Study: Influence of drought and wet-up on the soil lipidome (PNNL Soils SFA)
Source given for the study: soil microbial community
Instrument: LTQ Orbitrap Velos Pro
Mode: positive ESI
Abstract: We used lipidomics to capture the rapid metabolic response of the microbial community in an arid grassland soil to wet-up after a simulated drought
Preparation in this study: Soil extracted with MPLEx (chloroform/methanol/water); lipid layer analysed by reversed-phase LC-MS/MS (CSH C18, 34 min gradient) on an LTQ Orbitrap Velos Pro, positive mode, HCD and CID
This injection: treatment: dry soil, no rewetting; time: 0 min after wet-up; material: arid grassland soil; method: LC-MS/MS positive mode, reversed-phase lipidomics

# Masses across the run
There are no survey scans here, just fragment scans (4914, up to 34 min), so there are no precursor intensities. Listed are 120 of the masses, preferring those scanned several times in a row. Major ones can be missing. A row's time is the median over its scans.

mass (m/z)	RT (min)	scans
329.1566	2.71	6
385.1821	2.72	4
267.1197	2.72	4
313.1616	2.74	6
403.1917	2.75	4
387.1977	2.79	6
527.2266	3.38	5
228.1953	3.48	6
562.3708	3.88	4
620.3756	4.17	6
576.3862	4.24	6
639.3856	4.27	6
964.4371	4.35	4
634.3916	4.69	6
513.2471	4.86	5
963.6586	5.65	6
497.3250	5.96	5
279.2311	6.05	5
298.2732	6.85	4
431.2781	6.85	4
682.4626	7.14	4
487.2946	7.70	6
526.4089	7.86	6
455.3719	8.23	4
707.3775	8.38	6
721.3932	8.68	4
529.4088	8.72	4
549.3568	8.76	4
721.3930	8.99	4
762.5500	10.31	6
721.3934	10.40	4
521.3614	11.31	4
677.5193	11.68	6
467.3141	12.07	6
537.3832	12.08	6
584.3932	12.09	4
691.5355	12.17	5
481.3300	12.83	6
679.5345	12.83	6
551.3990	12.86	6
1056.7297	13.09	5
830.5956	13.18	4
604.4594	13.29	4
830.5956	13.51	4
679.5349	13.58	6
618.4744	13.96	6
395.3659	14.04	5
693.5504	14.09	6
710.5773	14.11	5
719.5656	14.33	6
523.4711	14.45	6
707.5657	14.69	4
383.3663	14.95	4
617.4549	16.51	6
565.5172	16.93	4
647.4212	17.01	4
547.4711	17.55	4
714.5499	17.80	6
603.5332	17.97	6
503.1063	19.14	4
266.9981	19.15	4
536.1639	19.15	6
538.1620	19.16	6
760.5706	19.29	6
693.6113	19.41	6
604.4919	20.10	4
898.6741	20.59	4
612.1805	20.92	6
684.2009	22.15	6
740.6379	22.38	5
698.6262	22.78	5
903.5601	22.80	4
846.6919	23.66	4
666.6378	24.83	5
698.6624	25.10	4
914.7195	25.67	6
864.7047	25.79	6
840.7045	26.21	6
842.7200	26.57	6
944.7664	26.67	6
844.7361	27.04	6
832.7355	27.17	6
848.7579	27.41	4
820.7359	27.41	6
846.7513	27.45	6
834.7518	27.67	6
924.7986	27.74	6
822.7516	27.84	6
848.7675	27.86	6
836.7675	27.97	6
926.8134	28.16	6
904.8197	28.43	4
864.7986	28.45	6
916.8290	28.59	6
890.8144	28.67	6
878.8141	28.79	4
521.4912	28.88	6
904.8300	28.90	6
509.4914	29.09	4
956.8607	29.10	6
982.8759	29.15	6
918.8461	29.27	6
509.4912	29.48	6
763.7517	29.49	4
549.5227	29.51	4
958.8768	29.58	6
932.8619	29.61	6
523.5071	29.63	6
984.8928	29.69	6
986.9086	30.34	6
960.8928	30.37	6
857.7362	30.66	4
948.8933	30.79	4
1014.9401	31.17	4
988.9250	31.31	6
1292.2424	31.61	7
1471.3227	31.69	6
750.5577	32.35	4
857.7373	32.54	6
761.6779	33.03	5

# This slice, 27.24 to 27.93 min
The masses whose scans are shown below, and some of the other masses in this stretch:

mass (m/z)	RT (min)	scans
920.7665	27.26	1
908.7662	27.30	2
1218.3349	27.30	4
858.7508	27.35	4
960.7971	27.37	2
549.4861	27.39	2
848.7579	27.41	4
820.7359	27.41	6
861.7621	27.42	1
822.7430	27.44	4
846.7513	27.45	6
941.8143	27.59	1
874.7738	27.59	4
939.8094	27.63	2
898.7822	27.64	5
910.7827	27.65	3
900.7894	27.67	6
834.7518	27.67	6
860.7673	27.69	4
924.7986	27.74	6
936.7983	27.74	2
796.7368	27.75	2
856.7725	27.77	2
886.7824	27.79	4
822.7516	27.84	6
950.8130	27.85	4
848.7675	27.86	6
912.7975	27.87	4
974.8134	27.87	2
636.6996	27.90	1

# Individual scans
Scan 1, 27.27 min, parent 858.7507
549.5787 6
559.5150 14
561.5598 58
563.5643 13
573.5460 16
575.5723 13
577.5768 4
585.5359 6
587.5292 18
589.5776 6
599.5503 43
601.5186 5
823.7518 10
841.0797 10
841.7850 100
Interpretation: Ion formula probably C54H100NO6+.

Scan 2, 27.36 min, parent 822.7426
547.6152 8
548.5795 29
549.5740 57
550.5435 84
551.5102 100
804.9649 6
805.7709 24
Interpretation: Ion formula probably C51H98NO6+. What was isolated is the M+2 isotope of that ion.

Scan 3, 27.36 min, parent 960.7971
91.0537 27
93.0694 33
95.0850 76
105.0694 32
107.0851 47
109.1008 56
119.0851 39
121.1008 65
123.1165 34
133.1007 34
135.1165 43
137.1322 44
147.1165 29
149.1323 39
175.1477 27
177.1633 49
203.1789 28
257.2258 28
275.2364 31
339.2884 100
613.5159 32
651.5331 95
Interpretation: triacylglycerol; TG 59:9; C62H102O6; [M+NH4]+. Sum composition; the individual chains are not resolved.
Peaks:
  91.0537 C7H7+
  93.0694 C7H9+
  95.0850 C7H11+
  105.0694 C8H9+
  107.0851 C8H11+
  109.1008 C8H13+
  119.0851 C9H11+
  121.1008 C9H13+
  123.1165 C9H15+
  133.1007 C10H13+
  135.1165 C10H15+
  137.1322 C10H17+
  147.1165 C11H15+
  149.1323 C11H17+
  175.1477 C13H19+
  177.1633 C13H21+
  203.1789 C15H23+
  257.2258 C19H29+
  275.2364 C19H31O+
  339.2884 C21H39O3+
  613.5159 C40H69O4+
  651.5331 C43H71O4+

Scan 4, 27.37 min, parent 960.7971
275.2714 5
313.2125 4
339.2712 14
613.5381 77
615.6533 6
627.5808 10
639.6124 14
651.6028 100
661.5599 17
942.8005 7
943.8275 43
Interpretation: Ion C62H106NO6+, likely [M+NH4]+ of C62H102O6; structure open. Confidence 0.76. Likely class: Glycerolipids.
Peaks:
  275.2714 C20H35+
  613.5381 C37H73O6+
  651.6028 C45H79O2+
  661.5599 C41H75NO5+•

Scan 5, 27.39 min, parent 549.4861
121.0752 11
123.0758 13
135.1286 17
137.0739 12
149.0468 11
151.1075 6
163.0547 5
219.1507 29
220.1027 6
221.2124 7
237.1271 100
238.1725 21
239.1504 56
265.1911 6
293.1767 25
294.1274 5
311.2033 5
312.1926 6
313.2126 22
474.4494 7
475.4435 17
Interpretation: Ion formula C35H65O4+; adduct and structure open. This scan alone may not settle the call.

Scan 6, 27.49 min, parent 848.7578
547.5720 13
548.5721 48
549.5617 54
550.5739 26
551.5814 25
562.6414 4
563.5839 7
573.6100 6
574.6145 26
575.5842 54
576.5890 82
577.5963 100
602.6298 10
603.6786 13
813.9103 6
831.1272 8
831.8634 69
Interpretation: Ion formula probably C53H100NO6+. What was isolated is the M+2 isotope of that ion.

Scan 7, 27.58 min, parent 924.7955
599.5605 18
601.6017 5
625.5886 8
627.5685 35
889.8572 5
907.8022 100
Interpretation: Ion formula probably C59H106NO6+. This scan alone may not settle the call.

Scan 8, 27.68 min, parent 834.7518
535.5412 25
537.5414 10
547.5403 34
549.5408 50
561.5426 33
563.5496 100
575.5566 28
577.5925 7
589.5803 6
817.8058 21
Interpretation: Ion formula C52H100NO6+; adduct and structure open. This scan alone may not settle the call.

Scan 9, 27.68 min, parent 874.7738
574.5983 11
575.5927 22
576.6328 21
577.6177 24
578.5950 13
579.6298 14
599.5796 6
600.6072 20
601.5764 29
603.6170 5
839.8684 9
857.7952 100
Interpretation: Ion formula probably C55H102NO6+. What was isolated is the M+2 isotope of that ion.

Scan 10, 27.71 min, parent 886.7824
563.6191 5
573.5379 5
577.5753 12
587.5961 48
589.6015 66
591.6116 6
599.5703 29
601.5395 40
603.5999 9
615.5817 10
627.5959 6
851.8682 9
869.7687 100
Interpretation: Ion formula probably C56H104NO6+.

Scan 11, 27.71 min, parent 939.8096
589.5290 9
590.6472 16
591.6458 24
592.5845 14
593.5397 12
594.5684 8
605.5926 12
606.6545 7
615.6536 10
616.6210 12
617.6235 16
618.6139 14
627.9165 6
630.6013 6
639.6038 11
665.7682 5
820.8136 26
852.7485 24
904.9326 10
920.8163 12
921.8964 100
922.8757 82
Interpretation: Ion formula probably C59H107N2O6+. Another ion of the same compound would help confirm this.

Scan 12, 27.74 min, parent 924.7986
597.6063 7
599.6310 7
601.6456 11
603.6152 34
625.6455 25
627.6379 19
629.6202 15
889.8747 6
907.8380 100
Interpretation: Ion formula probably C59H106NO6+.

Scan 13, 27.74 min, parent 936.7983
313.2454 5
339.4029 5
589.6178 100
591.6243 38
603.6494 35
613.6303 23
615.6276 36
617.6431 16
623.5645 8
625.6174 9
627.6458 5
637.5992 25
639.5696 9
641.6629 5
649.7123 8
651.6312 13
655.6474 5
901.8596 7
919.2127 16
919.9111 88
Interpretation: Ion formula probably C60H106NO6+.

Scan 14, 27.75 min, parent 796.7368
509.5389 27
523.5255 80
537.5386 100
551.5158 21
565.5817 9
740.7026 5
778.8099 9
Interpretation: Ion formula C49H98NO6+; adduct and structure open. This scan alone may not settle the call.

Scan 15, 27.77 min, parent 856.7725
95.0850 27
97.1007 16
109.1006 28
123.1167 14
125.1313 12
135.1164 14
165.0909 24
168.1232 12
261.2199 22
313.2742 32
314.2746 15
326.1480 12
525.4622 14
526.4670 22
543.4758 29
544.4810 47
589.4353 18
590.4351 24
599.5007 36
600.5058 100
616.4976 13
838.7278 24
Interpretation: Ion formula probably C55H102NO5+. This scan alone may not settle the call.

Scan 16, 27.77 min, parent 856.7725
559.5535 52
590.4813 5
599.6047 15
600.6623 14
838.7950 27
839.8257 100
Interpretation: Ion formula probably C55H102NO5+.

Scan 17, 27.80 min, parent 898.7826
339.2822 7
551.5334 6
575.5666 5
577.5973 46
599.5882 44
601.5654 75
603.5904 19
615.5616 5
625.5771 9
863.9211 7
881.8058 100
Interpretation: Ion formula probably C57H104NO6+. This scan alone may not settle the call.

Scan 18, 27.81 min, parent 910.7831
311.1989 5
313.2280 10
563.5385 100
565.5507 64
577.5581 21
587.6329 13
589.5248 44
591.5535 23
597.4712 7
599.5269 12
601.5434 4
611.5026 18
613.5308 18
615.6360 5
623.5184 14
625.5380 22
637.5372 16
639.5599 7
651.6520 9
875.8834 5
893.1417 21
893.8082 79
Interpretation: Ion formula C58H104NO6+; adduct and structure open. Confidence 0.94. Likely class: Glycerolipids.
Peaks:
  311.1989 C21H27O2+
  563.5385 C37H71O3+
  577.5581 C41H71N+•
  599.5269 C39H69NO3+•
  611.5026 C40H67O4+
  625.5380 C38H73O6+
  637.5372 C39H73O6+

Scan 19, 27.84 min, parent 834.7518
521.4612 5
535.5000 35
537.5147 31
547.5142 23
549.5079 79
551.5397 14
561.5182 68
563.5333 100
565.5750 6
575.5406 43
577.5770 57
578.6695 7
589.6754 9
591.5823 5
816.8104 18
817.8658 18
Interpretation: Ion formula probably C52H100NO6+.

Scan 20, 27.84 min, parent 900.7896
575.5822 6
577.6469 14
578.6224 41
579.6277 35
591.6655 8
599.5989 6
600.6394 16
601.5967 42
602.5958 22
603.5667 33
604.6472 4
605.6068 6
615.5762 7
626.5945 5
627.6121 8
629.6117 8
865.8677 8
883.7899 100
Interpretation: Ion formula probably C57H104NO6+. What was isolated is the M+2 isotope of that ion.

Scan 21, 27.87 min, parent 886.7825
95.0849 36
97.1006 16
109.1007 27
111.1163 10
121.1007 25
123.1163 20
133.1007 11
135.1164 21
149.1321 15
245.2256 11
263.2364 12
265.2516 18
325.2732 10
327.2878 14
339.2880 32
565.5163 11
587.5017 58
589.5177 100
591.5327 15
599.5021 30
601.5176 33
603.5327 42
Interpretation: Level 3: TG 53:4 | C56H100O6 | [M+NH4]+. Sum composition; the individual chains are not resolved.
Peaks:
  95.0849 C7H11+
  97.1006 C7H13+
  109.1007 C8H13+
  111.1163 C8H15+
  121.1007 C9H13+
  123.1163 C9H15+
  133.1007 C10H13+
  135.1164 C10H15+
  149.1321 C11H17+
  245.2256 C18H29+
  263.2364 C18H31O+
  265.2516 C18H33O+
  325.2732 C20H37O3+
  327.2878 C20H39O3+
  339.2880 C21H39O3+
  565.5163 C36H69O4+
  587.5017 C38H67O4+
  589.5177 C38H69O4+
  591.5327 C38H71O4+
  599.5021 C39H67O4+
  601.5176 C39H69O4+
  603.5327 C39H71O4+

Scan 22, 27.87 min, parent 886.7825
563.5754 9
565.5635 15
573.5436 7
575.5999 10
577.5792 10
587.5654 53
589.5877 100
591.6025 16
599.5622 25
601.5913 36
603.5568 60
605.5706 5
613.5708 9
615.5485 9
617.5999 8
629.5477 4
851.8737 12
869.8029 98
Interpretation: Ion formula C56H104NO6+; adduct and structure open. Confidence 0.97. Likely class: Glycerolipids.
Peaks:
  563.5754 C38H75O2+
  573.5436 C35H73O5+
  589.5877 C40H77O2+
  601.5913 C41H77O2+
  629.5477 C41H73O4+

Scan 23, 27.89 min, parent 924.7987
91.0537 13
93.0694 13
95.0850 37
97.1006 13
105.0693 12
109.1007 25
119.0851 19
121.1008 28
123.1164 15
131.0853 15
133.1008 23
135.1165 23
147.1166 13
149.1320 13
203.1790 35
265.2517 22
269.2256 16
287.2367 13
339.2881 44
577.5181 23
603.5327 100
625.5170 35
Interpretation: Lipid: TG 56:6 (C59H102O6, [M+NH4]+).
Peaks:
  91.0537 C7H7+
  93.0694 C7H9+
  95.0850 C7H11+
  97.1006 C7H13+
  105.0693 C8H9+
  109.1007 C8H13+
  119.0851 C9H11+
  121.1008 C9H13+
  123.1164 C9H15+
  131.0853 C10H11+
  133.1008 C10H13+
  135.1165 C10H15+
  147.1166 C11H15+
  149.1320 C11H17+
  203.1790 C15H23+
  265.2517 C18H33O+
  269.2256 C20H29+
  287.2367 C20H31O+
  339.2881 C21H39O3+
  577.5181 C37H69O4+
  603.5327 C39H71O4+
  625.5170 C41H69O4+

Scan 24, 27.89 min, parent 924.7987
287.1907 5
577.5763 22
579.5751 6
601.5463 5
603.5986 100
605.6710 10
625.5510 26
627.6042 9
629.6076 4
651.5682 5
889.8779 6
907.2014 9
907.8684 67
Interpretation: Ion formula probably C59H106NO6+.

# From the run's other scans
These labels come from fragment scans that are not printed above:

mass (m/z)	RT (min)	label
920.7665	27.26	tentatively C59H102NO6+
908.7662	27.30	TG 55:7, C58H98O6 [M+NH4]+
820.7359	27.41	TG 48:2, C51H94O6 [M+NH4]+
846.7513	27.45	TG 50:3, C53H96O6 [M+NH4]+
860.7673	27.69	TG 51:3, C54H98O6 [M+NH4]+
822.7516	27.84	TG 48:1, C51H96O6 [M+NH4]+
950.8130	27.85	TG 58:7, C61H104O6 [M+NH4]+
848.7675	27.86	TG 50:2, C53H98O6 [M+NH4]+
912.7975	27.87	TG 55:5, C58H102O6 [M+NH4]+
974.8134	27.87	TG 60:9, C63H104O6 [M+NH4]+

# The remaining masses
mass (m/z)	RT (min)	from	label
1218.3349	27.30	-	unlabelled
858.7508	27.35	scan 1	tentatively C54H100NO6+
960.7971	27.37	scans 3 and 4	TG 59:9, C62H102O6 [M+NH4]+
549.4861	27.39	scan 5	probably C35H65O4+
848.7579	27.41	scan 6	perhaps an isotope peak of C53H100NO6+
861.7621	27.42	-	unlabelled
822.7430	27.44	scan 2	perhaps an isotope peak of C51H98NO6+
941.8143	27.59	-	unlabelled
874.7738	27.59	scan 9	perhaps an isotope peak of C55H102NO6+
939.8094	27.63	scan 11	tentatively C59H107N2O6+
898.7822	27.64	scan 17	tentatively C57H104NO6+
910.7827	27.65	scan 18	C58H104NO6+
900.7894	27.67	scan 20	perhaps an isotope peak of C57H104NO6+
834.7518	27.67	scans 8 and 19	probably C52H100NO6+
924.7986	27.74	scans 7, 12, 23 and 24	TG 56:6, C59H102O6 [M+NH4]+
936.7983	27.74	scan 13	tentatively C60H106NO6+
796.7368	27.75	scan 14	probably C49H98NO6+
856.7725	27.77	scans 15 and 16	tentatively C55H102NO5+
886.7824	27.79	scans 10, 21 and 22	TG 53:4, C56H100O6 [M+NH4]+
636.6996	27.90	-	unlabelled